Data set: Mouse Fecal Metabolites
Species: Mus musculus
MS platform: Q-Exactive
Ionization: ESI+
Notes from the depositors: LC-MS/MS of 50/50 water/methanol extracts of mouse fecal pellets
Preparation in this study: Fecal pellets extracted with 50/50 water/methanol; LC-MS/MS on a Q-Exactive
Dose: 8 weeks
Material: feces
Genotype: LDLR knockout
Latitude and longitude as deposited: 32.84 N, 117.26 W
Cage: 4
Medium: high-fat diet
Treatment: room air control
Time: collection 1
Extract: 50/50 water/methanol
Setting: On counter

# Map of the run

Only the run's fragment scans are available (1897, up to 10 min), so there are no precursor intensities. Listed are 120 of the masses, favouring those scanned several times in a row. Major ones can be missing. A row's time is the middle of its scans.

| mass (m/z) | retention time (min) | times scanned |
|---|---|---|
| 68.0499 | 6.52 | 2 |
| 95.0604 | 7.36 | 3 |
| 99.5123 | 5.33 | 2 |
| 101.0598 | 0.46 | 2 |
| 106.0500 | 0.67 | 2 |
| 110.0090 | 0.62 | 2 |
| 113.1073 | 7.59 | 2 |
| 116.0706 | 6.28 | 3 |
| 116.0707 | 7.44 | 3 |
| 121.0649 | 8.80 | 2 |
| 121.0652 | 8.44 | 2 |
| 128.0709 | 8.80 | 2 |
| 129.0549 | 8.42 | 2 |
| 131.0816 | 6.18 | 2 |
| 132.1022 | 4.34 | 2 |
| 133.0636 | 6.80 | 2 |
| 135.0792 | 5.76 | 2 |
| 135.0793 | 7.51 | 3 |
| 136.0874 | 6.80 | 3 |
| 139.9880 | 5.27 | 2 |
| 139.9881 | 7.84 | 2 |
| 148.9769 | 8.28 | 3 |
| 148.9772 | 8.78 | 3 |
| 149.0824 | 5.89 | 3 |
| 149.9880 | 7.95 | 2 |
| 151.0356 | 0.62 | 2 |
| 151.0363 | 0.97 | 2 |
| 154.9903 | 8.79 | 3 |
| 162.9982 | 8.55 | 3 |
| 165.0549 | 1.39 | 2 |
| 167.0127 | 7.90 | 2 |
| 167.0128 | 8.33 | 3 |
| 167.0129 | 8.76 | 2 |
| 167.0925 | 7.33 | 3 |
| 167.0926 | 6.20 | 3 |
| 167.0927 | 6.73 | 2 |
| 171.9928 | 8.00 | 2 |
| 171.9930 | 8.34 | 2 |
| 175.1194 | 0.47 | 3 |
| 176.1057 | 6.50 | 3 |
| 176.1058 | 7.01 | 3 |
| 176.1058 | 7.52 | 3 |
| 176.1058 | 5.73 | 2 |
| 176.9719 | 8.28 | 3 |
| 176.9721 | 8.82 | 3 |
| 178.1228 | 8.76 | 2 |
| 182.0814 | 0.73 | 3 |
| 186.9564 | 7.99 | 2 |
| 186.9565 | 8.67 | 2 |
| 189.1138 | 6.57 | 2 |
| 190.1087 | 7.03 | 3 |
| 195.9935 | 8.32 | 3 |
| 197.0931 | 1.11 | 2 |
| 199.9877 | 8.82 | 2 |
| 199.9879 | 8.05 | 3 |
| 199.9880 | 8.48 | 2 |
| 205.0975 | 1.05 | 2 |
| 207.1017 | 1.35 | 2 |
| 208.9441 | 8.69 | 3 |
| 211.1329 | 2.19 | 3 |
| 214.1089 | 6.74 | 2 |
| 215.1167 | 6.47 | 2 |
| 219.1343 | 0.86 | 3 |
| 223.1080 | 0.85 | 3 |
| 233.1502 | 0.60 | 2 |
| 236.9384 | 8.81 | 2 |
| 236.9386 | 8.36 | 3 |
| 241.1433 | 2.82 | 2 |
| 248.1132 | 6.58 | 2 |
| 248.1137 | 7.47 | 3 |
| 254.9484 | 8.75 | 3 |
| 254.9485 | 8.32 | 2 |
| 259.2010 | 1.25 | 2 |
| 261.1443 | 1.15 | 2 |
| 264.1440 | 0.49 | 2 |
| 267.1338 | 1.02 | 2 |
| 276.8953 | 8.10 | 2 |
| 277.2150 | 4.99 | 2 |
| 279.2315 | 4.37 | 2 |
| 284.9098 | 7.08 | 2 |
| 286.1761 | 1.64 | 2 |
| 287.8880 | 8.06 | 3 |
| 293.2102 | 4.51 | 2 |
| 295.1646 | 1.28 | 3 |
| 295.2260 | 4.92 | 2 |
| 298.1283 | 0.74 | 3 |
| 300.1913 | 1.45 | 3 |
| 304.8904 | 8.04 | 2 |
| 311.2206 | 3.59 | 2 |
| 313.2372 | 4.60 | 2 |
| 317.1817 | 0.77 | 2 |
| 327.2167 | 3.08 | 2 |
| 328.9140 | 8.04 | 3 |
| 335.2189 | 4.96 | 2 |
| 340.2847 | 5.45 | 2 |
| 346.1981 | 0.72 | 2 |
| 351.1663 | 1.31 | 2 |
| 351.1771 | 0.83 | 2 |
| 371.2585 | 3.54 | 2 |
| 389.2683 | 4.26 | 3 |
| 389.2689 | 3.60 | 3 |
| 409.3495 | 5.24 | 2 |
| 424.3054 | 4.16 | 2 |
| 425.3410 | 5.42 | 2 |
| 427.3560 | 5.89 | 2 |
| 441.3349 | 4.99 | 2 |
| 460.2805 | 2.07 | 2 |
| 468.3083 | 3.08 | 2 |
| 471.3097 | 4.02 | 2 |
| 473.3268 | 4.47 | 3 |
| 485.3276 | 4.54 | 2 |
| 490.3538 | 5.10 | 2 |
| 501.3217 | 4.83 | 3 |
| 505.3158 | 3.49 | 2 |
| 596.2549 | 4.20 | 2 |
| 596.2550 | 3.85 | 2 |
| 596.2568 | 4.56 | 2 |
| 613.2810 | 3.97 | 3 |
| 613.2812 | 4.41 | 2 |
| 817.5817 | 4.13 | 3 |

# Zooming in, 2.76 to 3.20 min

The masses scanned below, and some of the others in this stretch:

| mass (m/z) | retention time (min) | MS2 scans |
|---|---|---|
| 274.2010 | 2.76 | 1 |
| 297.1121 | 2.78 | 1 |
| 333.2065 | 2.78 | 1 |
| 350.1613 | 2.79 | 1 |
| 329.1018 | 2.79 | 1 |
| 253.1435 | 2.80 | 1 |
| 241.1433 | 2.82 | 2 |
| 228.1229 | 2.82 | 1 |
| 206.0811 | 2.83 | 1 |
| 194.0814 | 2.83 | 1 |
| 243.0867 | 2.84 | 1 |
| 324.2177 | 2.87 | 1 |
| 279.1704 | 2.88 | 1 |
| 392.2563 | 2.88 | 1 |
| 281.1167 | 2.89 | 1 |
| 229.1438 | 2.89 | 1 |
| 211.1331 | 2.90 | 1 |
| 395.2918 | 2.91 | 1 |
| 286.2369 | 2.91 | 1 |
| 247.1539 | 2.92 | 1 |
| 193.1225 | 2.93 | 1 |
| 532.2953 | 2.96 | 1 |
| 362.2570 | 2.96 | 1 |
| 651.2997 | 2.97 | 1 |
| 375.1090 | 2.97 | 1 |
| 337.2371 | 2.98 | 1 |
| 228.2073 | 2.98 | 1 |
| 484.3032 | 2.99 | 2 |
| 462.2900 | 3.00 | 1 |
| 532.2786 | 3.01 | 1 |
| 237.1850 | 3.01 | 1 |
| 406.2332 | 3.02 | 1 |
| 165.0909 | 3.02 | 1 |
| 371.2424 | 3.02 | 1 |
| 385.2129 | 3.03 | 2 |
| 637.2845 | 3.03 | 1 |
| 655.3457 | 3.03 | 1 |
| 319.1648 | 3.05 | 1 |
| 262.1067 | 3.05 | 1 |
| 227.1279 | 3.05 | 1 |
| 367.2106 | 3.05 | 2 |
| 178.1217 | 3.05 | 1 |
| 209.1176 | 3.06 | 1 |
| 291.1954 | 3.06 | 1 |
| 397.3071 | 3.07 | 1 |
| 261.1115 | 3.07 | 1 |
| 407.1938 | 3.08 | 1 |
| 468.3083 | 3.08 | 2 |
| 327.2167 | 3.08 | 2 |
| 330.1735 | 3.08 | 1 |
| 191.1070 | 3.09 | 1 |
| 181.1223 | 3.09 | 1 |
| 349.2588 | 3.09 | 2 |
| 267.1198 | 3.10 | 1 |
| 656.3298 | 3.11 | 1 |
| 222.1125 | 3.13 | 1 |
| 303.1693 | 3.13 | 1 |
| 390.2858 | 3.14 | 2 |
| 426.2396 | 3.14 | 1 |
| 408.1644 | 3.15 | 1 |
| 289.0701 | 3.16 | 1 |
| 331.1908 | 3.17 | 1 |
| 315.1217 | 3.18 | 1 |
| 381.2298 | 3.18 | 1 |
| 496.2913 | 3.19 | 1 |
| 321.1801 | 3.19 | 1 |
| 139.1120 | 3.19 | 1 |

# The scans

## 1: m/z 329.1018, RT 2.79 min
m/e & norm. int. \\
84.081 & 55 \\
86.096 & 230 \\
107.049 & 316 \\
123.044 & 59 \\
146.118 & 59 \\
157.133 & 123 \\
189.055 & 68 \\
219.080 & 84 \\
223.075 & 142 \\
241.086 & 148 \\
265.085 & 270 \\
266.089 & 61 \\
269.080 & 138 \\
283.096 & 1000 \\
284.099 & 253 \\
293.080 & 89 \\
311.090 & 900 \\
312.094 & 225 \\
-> Neutral losses: H2O to 311.090, CH2O2 to 283.096, C2H4O2 to 269.080, CH2O2 + H2O to 265.085. By mass alone: 86.096 C5H12N+, 84.081 C5H10N+. No formula scored well. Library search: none.

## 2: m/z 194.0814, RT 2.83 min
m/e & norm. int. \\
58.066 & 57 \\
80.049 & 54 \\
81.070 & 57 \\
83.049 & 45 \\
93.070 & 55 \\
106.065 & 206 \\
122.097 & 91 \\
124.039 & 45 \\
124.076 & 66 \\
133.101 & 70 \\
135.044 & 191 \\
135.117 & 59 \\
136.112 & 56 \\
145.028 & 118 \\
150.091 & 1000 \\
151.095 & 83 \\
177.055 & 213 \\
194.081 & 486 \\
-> Tentative composition C10H12NO3+. Estimated probability 0.54.
Assigned peaks: 194.081 = precursor; 177.055 = C10H9O3+ (loss of NH3); 150.091 = C9H12NO+ (loss of CO2); 145.028 = C9H5O2+; 135.044 = C8H7O2+ (loss of C2H5NO); 124.076 = C7H10NO+ (loss of C3H2O2); 124.039 = C6H6NO2+ (loss of C4H6O); 122.097 = C8H12N+ (loss of C2O3); 106.065 = C7H8N+ (loss of C3H4O3); 93.070 = C7H9+; 83.049 = C5H7O+; 81.070 = C6H9+; 80.049 = C5H6N+; 58.066 = C3H8N+

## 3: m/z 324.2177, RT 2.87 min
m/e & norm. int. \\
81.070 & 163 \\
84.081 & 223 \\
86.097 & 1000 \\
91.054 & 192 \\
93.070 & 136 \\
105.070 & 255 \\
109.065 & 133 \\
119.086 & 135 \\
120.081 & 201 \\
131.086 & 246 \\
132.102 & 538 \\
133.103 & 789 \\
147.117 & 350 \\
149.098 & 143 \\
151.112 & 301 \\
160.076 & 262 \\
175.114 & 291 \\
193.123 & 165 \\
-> Likely formula C18H29NO4 ([M+H]+, ion C18H30NO4+). Estimated probability 0.74.
Assigned peaks: 193.123 = C12H17O2+; 160.076 = C10H10NO+; 151.112 = C10H15O+; 147.117 = C11H15+; 132.102 = C6H14NO2+; 131.086 = C10H11+; 120.081 = C8H10N+; 119.086 = C9H11+; 109.065 = C7H9O+; 105.070 = C8H9+; 93.070 = C7H9+; 91.054 = C7H7+; 86.097 = C5H12N+; 84.081 = C5H10N+; 81.070 = C6H9+

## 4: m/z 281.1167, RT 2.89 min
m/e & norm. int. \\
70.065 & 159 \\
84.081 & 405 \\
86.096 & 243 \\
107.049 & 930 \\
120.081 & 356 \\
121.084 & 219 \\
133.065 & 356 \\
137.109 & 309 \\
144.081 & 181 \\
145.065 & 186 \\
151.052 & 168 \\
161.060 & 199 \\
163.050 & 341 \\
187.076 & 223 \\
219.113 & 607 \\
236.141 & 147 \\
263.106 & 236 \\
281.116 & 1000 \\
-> Neutral losses: H2O to 263.106. By mass alone: 144.081 C10H10N+, 120.081 C8H10N+, 86.096 C5H12N+, 84.081 C5H10N+, 70.065 C4H8N+. No formula scored well. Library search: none.

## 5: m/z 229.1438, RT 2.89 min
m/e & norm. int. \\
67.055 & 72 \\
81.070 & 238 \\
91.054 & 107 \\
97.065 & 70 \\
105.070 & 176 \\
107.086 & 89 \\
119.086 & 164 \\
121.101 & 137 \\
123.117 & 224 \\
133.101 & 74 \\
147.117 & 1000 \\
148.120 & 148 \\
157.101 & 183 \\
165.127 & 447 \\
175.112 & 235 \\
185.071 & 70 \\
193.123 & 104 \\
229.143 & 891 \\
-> Composition C12H21O4+; not identified further. Estimated probability 1.00.
Assigned peaks: 229.143 = precursor; 193.123 = C12H17O2+ (loss of 2 H2O); 175.112 = C12H15O+ (loss of 3 H2O); 165.127 = C11H17O+ (loss of CH2O2 + H2O); 157.101 = C12H13+; 147.117 = C11H15+; 133.101 = C10H13+; 123.117 = C9H15+; 119.086 = C9H11+; 107.086 = C8H11+; 105.070 = C8H9+; 97.065 = C6H9O+; 91.054 = C7H7+; 81.070 = C6H9+; 67.055 = C5H7+

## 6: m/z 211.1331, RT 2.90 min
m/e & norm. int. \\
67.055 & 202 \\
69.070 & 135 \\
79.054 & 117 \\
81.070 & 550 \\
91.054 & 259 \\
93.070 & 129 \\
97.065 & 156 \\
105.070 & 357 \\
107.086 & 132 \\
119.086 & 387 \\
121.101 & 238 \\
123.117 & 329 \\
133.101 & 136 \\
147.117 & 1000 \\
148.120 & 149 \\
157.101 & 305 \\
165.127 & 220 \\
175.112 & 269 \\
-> Composition C12H19O3+; not identified further. May be an in-source fragment. Estimated probability 1.00.
Assigned peaks: 175.112 = C12H15O+ (loss of 2 H2O); 165.127 = C11H17O+ (loss of CH2O2); 157.101 = C12H13+ (loss of 3 H2O); 147.117 = C11H15+ (loss of CH2O2 + H2O); 133.101 = C10H13+ (loss of C2H6O3); 123.117 = C9H15+ (loss of C3H4O3); 119.086 = C9H11+ (loss of C3H8O3); 107.086 = C8H11+; 105.070 = C8H9+; 97.065 = C6H9O+; 93.070 = C7H9+; 91.054 = C7H7+; 81.070 = C6H9+; 79.054 = C6H7+; 69.070 = C5H9+; 67.055 = C5H7+

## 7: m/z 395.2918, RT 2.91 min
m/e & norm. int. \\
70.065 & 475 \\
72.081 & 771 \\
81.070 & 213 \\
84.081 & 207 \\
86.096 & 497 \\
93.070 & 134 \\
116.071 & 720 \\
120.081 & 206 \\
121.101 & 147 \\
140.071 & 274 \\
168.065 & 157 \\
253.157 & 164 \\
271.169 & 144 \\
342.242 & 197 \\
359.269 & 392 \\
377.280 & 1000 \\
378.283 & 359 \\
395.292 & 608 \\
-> Likely formula C22H38N2O4 ([M+H]+, ion C22H39N2O4+). Estimated probability 0.89.
Assigned peaks: 395.292 = precursor; 377.280 = C22H37N2O3+ (loss of H2O); 359.269 = C22H35N2O2+ (loss of 2 H2O); 342.242 = C22H32NO2+ (loss of 2 H2O + NH3); 168.065 = C8H10NO3+; 140.071 = C7H10NO2+; 120.081 = C8H10N+; 116.071 = C5H10NO2+; 93.070 = C7H9+; 86.096 = C5H12N+; 84.081 = C5H10N+; 81.070 = C6H9+; 72.081 = C4H10N+; 70.065 = C4H8N+

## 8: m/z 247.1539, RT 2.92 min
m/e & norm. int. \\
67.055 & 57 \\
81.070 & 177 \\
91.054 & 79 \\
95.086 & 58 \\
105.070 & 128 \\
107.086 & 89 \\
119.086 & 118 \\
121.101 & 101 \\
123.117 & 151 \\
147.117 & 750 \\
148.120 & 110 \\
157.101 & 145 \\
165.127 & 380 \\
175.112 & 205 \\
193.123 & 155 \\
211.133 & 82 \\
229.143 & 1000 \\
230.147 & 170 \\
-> Likely formula C12H22O5 ([M+H]+, ion C12H23O5+). Estimated probability 0.99.
Assigned peaks: 229.143 = C12H21O4+ (loss of H2O); 211.133 = C12H19O3+ (loss of 2 H2O); 193.123 = C12H17O2+ (loss of 3 H2O); 175.112 = C12H15O+; 165.127 = C11H17O+; 157.101 = C12H13+; 147.117 = C11H15+; 123.117 = C9H15+; 119.086 = C9H11+; 107.086 = C8H11+; 105.070 = C8H9+; 95.086 = C7H11+; 91.054 = C7H7+; 81.070 = C6H9+; 67.055 = C5H7+

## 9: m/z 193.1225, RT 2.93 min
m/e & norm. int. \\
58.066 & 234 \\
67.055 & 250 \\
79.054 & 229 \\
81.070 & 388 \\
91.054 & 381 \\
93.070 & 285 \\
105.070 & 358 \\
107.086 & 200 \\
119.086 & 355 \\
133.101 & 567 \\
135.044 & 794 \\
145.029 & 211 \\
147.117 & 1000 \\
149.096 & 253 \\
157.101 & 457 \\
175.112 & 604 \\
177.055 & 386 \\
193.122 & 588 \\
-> Composition C12H17O2+; not identified further. May be an in-source fragment. Estimated probability 1.00.
Assigned peaks: 193.122 = precursor; 175.112 = C12H15O+ (loss of H2O); 157.101 = C12H13+ (loss of 2 H2O); 149.096 = C10H13O+ (loss of C2H4O); 147.117 = C11H15+ (loss of CH2O2); 135.044 = C8H7O2+ (loss of C4H10); 133.101 = C10H13+ (loss of C2H4O2); 119.086 = C9H11+ (loss of C3H6O2); 107.086 = C8H11+ (loss of C4H6O2); 105.070 = C8H9+ (loss of C4H8O2); 93.070 = C7H9+; 91.054 = C7H7+; 81.070 = C6H9+; 79.054 = C6H7+; 67.055 = C5H7+

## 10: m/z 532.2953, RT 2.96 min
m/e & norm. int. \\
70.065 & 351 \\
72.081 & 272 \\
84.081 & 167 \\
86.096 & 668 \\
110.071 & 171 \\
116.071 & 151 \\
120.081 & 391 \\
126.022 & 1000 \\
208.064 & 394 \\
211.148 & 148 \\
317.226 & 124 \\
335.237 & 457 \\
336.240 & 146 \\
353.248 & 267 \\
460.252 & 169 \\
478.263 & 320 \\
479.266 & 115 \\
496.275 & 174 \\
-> Likely formula C26H45NO8S ([M+H]+, ion C26H46NO8S+). Estimated probability 0.92.
Assigned peaks: 496.275 = C26H42NO6S+ (loss of 2 H2O); 478.263 = C26H40NO5S+ (loss of 3 H2O); 460.252 = C26H38NO4S+; 353.248 = C24H33O2+; 335.237 = C24H31O+; 317.226 = C24H29+; 211.148 = C16H19+; 208.064 = C7H14NO4S+; 126.022 = C2H8NO3S+; 120.081 = C8H10N+; 116.071 = C5H10NO2+; 86.096 = C5H12N+; 84.081 = C5H10N+; 72.081 = C4H10N+; 70.065 = C4H8N+
Candidates for C26H45NO8S [M+H]+, with the chance of each: CC(CCC(=O)NCCS(=O)(=O)O)C1CCC2(O)C3C(O)CC4CC(O)CC(O)C4(C)C3CCC12C: 4%; CC(CCC(=O)NCCS(=O)(=O)O)C1CCC2C3C(O)C(O)C4CC(O)CCC4(C)C3CC(O)C12C (in silico): 3%; CC(CCC(=O)NCCS(=O)(=O)O)C1C(O)CC2C3C(O)C(O)C4CC(O)CCC4(C)C3CCC21C (in silico): 3%; something else: 90%

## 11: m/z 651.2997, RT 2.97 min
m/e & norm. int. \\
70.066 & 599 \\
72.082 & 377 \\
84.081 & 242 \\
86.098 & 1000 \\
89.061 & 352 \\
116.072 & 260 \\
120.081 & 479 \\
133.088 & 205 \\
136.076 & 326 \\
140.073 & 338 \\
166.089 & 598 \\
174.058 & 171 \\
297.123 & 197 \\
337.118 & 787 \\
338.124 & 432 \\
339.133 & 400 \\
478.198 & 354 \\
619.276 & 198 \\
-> Likely formula C34H42N4O9 ([M+H]+, ion C34H43N4O9+). This scan alone may not settle the call. Estimated probability 0.75.
Assigned peaks: 619.276 = C33H39N4O8+ (loss of CH4O); 478.198 = C26H28N3O6+; 339.133 = C19H19N2O4+; 338.124 = C16H20NO7+; 337.118 = C19H17N2O4+; 297.123 = C17H17N2O3+; 136.076 = C8H10NO+; 120.081 = C8H10N+; 86.098 = C5H12N+; 84.081 = C5H10N+; 72.082 = C4H10N+; 70.066 = C4H8N+

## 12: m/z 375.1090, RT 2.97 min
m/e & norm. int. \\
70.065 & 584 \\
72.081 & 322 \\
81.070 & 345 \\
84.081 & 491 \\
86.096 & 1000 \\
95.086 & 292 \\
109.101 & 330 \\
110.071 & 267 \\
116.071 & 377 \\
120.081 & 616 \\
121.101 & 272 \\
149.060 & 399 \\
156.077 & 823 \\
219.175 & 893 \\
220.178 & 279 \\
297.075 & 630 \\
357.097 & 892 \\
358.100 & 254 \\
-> Neutral losses: H2O to 357.097. By mass alone: 120.081 C8H10N+, 116.071 C5H10NO2+, 109.101 C8H13+, 95.086 C7H11+, 86.096 C5H12N+, 84.081 C5H10N+, 81.070 C6H9+, 72.081 C4H10N+, 70.065 C4H8N+. No formula scored well. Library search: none.

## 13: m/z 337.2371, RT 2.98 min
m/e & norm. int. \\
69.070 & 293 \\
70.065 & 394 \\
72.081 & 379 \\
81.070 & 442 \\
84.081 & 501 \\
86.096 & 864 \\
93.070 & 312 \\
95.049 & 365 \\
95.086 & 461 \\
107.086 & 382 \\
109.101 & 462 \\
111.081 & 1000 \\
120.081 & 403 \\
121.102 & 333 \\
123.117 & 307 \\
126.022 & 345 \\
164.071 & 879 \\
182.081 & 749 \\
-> By mass alone: 123.117 C9H15+, 120.081 C8H10N+, 109.101 C8H13+, 107.086 C8H11+, 95.086 C7H11+, 93.070 C7H9+, 86.096 C5H12N+, 84.081 C5H10N+, 81.070 C6H9+, 72.081 C4H10N+, 70.065 C4H8N+, 69.070 C5H9+. No formula scored well. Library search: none.

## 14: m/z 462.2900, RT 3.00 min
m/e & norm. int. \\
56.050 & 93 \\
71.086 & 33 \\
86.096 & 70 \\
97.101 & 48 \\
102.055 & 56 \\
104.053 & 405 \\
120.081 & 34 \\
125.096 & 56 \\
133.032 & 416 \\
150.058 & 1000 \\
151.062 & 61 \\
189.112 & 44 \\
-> Tentative composition C23H44NO6S+. Estimated probability 0.72.
Assigned peaks: 189.112 = C9H17O4+; 150.058 = C5H12NO2S+; 133.032 = C5H9O2S+; 125.096 = C8H13O+; 104.053 = C4H10NS+; 102.055 = C4H8NO2+; 97.101 = C7H13+; 86.096 = C5H12N+; 56.050 = C3H6N+

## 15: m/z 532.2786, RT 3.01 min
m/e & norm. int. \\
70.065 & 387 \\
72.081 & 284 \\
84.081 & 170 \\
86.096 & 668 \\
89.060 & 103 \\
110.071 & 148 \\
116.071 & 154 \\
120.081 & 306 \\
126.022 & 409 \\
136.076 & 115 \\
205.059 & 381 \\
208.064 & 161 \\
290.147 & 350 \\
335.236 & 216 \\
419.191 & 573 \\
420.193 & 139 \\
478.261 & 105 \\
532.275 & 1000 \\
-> Tentative composition C26H38N5O7+. This spectrum alone may not be enough to confirm it. Estimated probability 0.56.
Assigned peaks: 532.275 = precursor; 419.191 = C20H27N4O6+; 290.147 = C10H20N5O5+; 136.076 = C8H10NO+; 120.081 = C8H10N+; 116.071 = C5H10NO2+; 110.071 = C5H8N3+; 86.096 = C5H12N+; 84.081 = C5H10N+; 72.081 = C4H10N+; 70.065 = C4H8N+

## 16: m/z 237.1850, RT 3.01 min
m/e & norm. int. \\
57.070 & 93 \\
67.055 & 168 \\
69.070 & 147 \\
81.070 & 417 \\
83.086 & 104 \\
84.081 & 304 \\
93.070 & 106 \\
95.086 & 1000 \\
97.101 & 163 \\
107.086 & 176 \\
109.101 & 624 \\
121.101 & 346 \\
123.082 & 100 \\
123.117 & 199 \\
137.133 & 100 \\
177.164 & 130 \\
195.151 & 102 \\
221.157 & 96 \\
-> Neutral losses: C2H4O2 to 177.164. By mass alone: 137.133 C10H17+, 123.117 C9H15+, 109.101 C8H13+, 107.086 C8H11+, 97.101 C7H13+, 95.086 C7H11+, 93.070 C7H9+, 83.086 C6H11+, 81.070 C6H9+, 69.070 C5H9+, 67.055 C5H7+, 57.070 C4H9+. No formula scored well. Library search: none.

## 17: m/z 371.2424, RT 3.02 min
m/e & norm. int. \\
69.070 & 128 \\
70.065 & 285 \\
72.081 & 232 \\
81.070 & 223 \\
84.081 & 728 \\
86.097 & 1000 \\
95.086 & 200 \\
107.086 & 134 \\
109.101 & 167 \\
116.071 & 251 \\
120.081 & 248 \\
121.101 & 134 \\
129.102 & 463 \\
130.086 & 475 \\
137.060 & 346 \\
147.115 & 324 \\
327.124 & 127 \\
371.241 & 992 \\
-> By mass alone: 120.081 C8H10N+, 116.071 C5H10NO2+, 109.101 C8H13+, 107.086 C8H11+, 95.086 C7H11+, 86.097 C5H12N+, 84.081 C5H10N+, 81.070 C6H9+, 72.081 C4H10N+, 70.065 C4H8N+, 69.070 C5H9+. No formula scored well. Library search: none.

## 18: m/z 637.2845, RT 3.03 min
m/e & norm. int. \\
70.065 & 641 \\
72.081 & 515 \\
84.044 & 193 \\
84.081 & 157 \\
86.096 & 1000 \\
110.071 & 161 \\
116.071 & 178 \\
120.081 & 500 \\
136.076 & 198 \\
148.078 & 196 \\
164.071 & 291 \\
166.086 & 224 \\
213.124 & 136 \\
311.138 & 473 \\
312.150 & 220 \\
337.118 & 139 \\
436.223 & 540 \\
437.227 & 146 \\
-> By mass alone: 120.081 C8H10N+, 116.071 C5H10NO2+, 86.096 C5H12N+, 84.081 C5H10N+, 84.044 C4H6NO+, 72.081 C4H10N+, 70.065 C4H8N+. No formula scored well. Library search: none.

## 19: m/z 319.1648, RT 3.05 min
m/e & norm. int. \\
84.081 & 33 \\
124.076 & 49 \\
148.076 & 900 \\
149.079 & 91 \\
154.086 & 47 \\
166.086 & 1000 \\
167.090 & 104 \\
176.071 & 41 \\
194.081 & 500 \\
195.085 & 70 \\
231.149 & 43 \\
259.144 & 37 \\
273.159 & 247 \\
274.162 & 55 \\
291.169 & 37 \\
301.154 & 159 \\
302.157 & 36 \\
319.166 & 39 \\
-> Likely formula C17H22N2O4 ([M+H]+, ion C17H23N2O4+). Estimated probability 0.95.
Assigned peaks: 319.166 = precursor; 301.154 = C17H21N2O3+ (loss of H2O); 273.159 = C16H21N2O2+ (loss of CH2O2); 231.149 = C14H19N2O+ (loss of C3H4O3); 194.081 = C10H12NO3+; 176.071 = C10H10NO2+; 166.086 = C9H12NO2+; 154.086 = C8H12NO2+; 148.076 = C9H10NO+; 124.076 = C7H10NO+

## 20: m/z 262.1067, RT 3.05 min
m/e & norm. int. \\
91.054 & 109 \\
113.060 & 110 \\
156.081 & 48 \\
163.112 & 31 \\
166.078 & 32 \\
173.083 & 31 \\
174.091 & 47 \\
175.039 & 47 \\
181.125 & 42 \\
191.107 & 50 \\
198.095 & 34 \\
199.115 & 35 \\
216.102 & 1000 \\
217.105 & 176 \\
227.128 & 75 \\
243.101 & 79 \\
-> Likely formula C14H15NO4 ([M+H]+, ion C14H16NO4+). Estimated probability 0.94.
Assigned peaks: 216.102 = C13H14NO2+ (loss of CH2O2); 191.107 = C12H15O2+ (loss of C2HNO2); 175.039 = C10H7O3+ (loss of C4H9NO); 174.091 = C11H12NO+ (loss of C3H4O3); 156.081 = C11H10N+; 113.060 = C6H9O2+; 91.054 = C7H7+

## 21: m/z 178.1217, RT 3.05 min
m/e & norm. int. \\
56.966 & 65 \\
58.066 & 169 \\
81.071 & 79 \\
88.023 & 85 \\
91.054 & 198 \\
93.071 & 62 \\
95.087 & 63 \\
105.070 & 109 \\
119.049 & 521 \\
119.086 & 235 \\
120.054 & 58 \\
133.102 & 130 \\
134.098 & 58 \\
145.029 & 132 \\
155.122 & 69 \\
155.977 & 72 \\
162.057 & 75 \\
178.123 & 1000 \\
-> Likely formula C11H15NO ([M+H]+, ion C11H16NO+). This scan alone may not settle the call. Estimated probability 0.89.
Assigned peaks: 178.123 = precursor; 133.102 = C10H13+ (loss of CH3NO); 119.086 = C9H11+ (loss of C2H5NO); 119.049 = C8H7O+ (loss of C3H9N); 105.070 = C8H9+ (loss of C3H7NO); 95.087 = C7H11+ (loss of C4H5NO); 93.071 = C7H9+ (loss of C4H7NO); 91.054 = C7H7+ (loss of C4H9NO); 81.071 = C6H9+ (loss of C5H7NO); 58.066 = C3H8N+

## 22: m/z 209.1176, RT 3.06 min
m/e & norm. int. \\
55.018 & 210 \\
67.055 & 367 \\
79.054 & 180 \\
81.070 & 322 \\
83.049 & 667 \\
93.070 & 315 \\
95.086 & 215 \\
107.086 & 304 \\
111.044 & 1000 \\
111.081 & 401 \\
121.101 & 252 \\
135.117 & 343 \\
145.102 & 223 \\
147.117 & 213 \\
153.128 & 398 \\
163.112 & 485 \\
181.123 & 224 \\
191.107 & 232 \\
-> Composition C12H17O3+; not identified further. Estimated probability 1.00.
Assigned peaks: 191.107 = C12H15O2+ (loss of H2O); 181.123 = C11H17O2+ (loss of CO); 163.112 = C11H15O+ (loss of CH2O2); 153.128 = C10H17O+ (loss of C2O2); 147.117 = C11H15+ (loss of CH2O3); 145.102 = C11H13+ (loss of CH2O2 + H2O); 135.117 = C10H15+ (loss of C2H2O3); 111.081 = C7H11O+ (loss of C5H6O2); 111.044 = C6H7O2+ (loss of C6H10O); 107.086 = C8H11+; 95.086 = C7H11+; 93.070 = C7H9+; 83.049 = C5H7O+; 81.070 = C6H9+; 79.054 = C6H7+; 67.055 = C5H7+; 55.018 = C3H3O+

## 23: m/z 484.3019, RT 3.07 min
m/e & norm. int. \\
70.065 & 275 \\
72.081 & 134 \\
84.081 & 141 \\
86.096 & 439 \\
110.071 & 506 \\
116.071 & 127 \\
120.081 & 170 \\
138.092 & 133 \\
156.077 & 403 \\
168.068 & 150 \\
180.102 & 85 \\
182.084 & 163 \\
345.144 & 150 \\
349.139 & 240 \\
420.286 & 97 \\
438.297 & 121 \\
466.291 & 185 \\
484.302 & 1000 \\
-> Tentative composition C24H42N3O7+. This scan alone may not settle the call. Estimated probability 0.72.
Assigned peaks: 484.302 = precursor; 466.291 = C24H40N3O6+ (loss of H2O); 438.297 = C23H40N3O5+ (loss of CH2O2); 420.286 = C23H38N3O4+ (loss of CH2O2 + H2O); 180.102 = C10H14NO2+; 156.077 = C6H10N3O2+; 138.092 = C8H12NO+; 120.081 = C8H10N+; 116.071 = C5H10NO2+; 110.071 = C5H8N3+; 86.096 = C5H12N+; 84.081 = C5H10N+; 72.081 = C4H10N+; 70.065 = C4H8N+

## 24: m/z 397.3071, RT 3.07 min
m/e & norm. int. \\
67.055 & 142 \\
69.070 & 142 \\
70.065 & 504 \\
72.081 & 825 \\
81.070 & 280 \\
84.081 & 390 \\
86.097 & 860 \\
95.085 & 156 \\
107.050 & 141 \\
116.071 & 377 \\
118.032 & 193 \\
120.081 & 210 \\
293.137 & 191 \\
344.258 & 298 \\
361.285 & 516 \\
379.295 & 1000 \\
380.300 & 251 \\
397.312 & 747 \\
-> Likely formula C22H40N2O4 ([M+H]+, ion C22H41N2O4+). Estimated probability 0.93.
Assigned peaks: 379.295 = C22H39N2O3+ (loss of H2O); 361.285 = C22H37N2O2+ (loss of 2 H2O); 344.258 = C22H34NO2+ (loss of 2 H2O + NH3); 120.081 = C8H10N+; 116.071 = C5H10NO2+; 107.050 = C7H7O+; 95.085 = C7H11+; 86.097 = C5H12N+; 84.081 = C5H10N+; 81.070 = C6H9+; 72.081 = C4H10N+; 70.065 = C4H8N+; 69.070 = C5H9+; 67.055 = C5H7+

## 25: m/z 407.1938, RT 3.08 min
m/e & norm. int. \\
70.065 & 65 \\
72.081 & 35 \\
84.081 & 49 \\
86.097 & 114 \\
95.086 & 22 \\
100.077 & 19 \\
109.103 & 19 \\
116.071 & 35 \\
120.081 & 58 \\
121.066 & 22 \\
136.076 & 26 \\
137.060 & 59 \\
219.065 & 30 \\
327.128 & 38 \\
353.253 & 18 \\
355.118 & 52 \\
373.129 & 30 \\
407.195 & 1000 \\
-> Likely formula C22H28N2O4 ([M+Na]+, ion C22H28N2NaO4+). Another ion of the same compound would help confirm this. Estimated probability 0.89.
Assigned peaks: 407.195 = precursor; 219.065 = C12H11O4+; 137.060 = C8H9O2+; 136.076 = C8H10NO+; 121.066 = C8H9O+; 120.081 = C8H10N+; 116.071 = C5H10NO2+; 109.103 = C8H13+; 100.077 = C5H10NO+; 95.086 = C7H11+; 86.097 = C5H12N+; 84.081 = C5H10N+; 72.081 = C4H10N+; 70.065 = C4H8N+

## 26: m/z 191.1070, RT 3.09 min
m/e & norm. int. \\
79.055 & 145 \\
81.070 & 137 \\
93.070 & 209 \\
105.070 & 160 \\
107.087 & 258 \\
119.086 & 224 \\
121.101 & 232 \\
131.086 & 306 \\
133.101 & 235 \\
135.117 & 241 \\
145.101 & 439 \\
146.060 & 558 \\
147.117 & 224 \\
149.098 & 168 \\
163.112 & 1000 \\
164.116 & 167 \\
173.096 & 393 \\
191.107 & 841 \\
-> Composition C12H15O2+; not identified further. Estimated probability 0.99.
Assigned peaks: 191.107 = precursor; 173.096 = C12H13O+ (loss of H2O); 163.112 = C11H15O+ (loss of CO); 147.117 = C11H15+ (loss of CO2); 145.101 = C11H13+ (loss of CH2O2); 135.117 = C10H15+ (loss of C2O2); 133.101 = C10H13+ (loss of C2H2O2); 131.086 = C10H11+ (loss of C2H4O2); 119.086 = C9H11+ (loss of C3H4O2); 107.087 = C8H11+ (loss of C4H4O2); 105.070 = C8H9+ (loss of C4H6O2); 93.070 = C7H9+ (loss of C5H6O2); 81.070 = C6H9+; 79.055 = C6H7+

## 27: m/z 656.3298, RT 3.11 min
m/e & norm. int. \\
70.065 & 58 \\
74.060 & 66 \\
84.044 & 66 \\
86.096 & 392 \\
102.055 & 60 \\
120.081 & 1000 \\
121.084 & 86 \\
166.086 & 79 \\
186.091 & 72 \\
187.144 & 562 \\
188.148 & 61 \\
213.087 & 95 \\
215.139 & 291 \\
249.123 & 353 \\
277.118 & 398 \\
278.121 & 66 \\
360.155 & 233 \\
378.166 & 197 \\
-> Likely formula C33H45N5O9 ([M+H]+, ion C33H46N5O9+). Estimated probability 1.00.
Assigned peaks: 378.166 = C18H24N3O6+; 360.155 = C18H22N3O5+; 277.118 = C14H17N2O4+; 249.123 = C13H17N2O3+; 215.139 = C10H19N2O3+; 213.087 = C9H13N2O4+; 187.144 = C9H19N2O2+; 186.091 = C12H12NO+; 166.086 = C9H12NO2+; 120.081 = C8H10N+; 102.055 = C4H8NO2+; 86.096 = C5H12N+; 84.044 = C4H6NO+; 74.060 = C3H8NO+; 70.065 = C4H8N+
Candidates for C33H45N5O9 [M+H]+, with the chance of each: CCC(C)C(NC(=O)C(NC(=O)C(CCC(=O)O)NC(=O)C(N)Cc1ccccc1)C(C)O)C(=O)NC(Cc1ccccc1)C(=O)O (in silico): 7%; CC(C)CC(NC(=O)C(NC(=O)C(CCC(=O)O)NC(=O)C(N)Cc1ccccc1)C(C)O)C(=O)NC(Cc1ccccc1)C(=O)O (in silico): 6%; something else: 87%

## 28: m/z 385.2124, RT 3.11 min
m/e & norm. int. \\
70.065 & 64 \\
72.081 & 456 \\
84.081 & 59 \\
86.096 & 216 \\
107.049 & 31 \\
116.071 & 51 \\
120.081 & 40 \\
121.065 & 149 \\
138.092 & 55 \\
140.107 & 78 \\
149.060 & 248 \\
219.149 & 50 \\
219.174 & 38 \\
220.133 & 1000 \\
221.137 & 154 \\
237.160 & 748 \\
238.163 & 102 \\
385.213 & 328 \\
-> Comes out with scan 25, and together they fit one molecule, C22H28N2O4, as [M+Na]+ there and [M+H]+ here. The ion is then C22H29N2O4+.
Assigned peaks: 385.213 = precursor; 237.160 = C13H21N2O2+; 220.133 = C13H18NO2+; 219.149 = C13H19N2O+; 149.060 = C9H9O2+; 140.107 = C8H14NO+; 138.092 = C8H12NO+; 121.065 = C8H9O+; 116.071 = C5H10NO2+; 86.096 = C5H12N+; 84.081 = C5H10N+; 72.081 = C4H10N+; 70.065 = C4H8N+

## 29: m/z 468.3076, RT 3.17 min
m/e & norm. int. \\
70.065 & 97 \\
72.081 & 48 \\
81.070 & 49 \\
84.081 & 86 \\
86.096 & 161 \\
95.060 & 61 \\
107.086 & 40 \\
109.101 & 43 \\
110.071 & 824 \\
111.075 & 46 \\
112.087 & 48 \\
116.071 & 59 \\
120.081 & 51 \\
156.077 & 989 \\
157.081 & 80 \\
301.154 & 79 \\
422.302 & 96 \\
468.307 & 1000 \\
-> Ranked ion formulas (unconfirmed): C24H42N3O6+, score 0.73. Top candidate: [M+H]+ of C24H41N3O6. If C24H42N3O6+: peaks explained: 422.302 C23H40N3O4+, 156.077 C6H10N3O2+, 120.081 C8H10N+, 116.071 C5H10NO2+, 112.087 C5H10N3+, 110.071 C5H8N3+, 109.101 C8H13+, 107.086 C8H11+, 95.060 C5H7N2+, 86.096 C5H12N+, 84.081 C5H10N+, 81.070 C6H9+, 72.081 C4H10N+, 70.065 C4H8N+. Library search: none.

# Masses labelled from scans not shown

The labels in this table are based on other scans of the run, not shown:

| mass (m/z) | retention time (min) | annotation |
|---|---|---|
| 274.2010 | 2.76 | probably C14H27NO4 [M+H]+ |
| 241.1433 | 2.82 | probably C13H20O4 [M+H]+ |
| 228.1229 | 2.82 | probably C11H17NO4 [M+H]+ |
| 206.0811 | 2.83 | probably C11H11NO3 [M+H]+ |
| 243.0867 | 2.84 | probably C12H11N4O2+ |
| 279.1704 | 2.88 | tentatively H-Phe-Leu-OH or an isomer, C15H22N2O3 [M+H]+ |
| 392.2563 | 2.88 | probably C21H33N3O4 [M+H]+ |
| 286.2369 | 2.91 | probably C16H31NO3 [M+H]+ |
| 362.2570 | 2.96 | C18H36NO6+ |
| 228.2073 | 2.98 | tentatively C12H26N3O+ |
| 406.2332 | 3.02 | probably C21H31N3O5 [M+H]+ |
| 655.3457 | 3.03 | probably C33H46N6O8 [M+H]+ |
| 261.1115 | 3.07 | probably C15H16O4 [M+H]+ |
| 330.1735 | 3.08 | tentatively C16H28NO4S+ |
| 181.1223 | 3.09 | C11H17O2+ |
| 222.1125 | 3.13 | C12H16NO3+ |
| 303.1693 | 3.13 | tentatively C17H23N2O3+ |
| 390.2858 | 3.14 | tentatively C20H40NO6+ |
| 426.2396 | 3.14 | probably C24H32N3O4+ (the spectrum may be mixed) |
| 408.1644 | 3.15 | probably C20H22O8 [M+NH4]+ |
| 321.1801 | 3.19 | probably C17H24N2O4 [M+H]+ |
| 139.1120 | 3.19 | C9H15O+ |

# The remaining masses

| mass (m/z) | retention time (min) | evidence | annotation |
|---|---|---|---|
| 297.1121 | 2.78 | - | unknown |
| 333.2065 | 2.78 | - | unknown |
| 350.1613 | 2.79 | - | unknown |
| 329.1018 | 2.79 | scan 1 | unknown |
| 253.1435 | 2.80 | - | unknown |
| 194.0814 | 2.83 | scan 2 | tentatively C10H12NO3+ |
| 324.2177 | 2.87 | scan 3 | probably C18H29NO4 [M+H]+ |
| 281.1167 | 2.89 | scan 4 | unknown |
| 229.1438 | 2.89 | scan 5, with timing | probably [M+H-H2O]+ of the molecule that gives 247.1539 (C12H22O5) |
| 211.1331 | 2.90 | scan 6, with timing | probably [M+H-2H2O]+ of the molecule that gives 247.1539 (C12H22O5) |
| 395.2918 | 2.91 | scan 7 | probably C22H38N2O4 [M+H]+ |
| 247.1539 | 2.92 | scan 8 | probably C12H22O5 [M+H]+ |
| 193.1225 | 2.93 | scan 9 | C12H17O2+ |
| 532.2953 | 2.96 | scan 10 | probably C26H45NO8S [M+H]+ |
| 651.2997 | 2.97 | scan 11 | probably C34H42N4O9 [M+H]+ |
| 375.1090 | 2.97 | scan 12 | unknown |
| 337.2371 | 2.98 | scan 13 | unknown |
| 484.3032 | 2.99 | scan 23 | tentatively C24H42N3O7+ |
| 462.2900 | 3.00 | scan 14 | tentatively C23H44NO6S+ |
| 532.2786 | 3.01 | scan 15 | tentatively C26H38N5O7+ |
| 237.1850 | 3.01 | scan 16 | unknown |
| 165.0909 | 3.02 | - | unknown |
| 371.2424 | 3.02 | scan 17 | unknown |
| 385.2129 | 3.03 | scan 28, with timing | probably [M+H]+ of the molecule that gives 407.1938 (C22H28N2O4) |
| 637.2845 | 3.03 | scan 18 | unknown |
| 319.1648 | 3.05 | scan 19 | probably C17H22N2O4 [M+H]+ |
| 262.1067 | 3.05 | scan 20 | probably C14H15NO4 [M+H]+ |
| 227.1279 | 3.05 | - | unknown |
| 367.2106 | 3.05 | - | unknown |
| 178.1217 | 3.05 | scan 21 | probably C11H15NO [M+H]+ |
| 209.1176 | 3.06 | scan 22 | C12H17O3+ |
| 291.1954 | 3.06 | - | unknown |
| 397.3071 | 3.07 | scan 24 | probably C22H40N2O4 [M+H]+ |
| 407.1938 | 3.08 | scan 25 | probably C22H28N2O4 [M+Na]+ |
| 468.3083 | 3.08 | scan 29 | unknown |
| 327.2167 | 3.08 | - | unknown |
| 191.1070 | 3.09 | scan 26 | C12H15O2+ |
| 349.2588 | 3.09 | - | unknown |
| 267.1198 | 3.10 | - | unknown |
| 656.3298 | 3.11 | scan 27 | probably C33H45N5O9 [M+H]+ |
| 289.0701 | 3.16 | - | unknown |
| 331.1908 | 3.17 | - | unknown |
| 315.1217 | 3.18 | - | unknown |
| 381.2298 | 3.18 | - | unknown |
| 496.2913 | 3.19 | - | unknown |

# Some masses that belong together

- At 2.92 min, 3 masses probably come from one molecule, C12H22O5: 247.1539 [M+H]+, 229.1438 [M+H-H2O]+ and 211.1331 [M+H-2H2O]+.
- At 3.08 min, 2 masses probably come from one molecule, C22H28N2O4: 407.1938 [M+Na]+ and 385.2129 [M+H]+.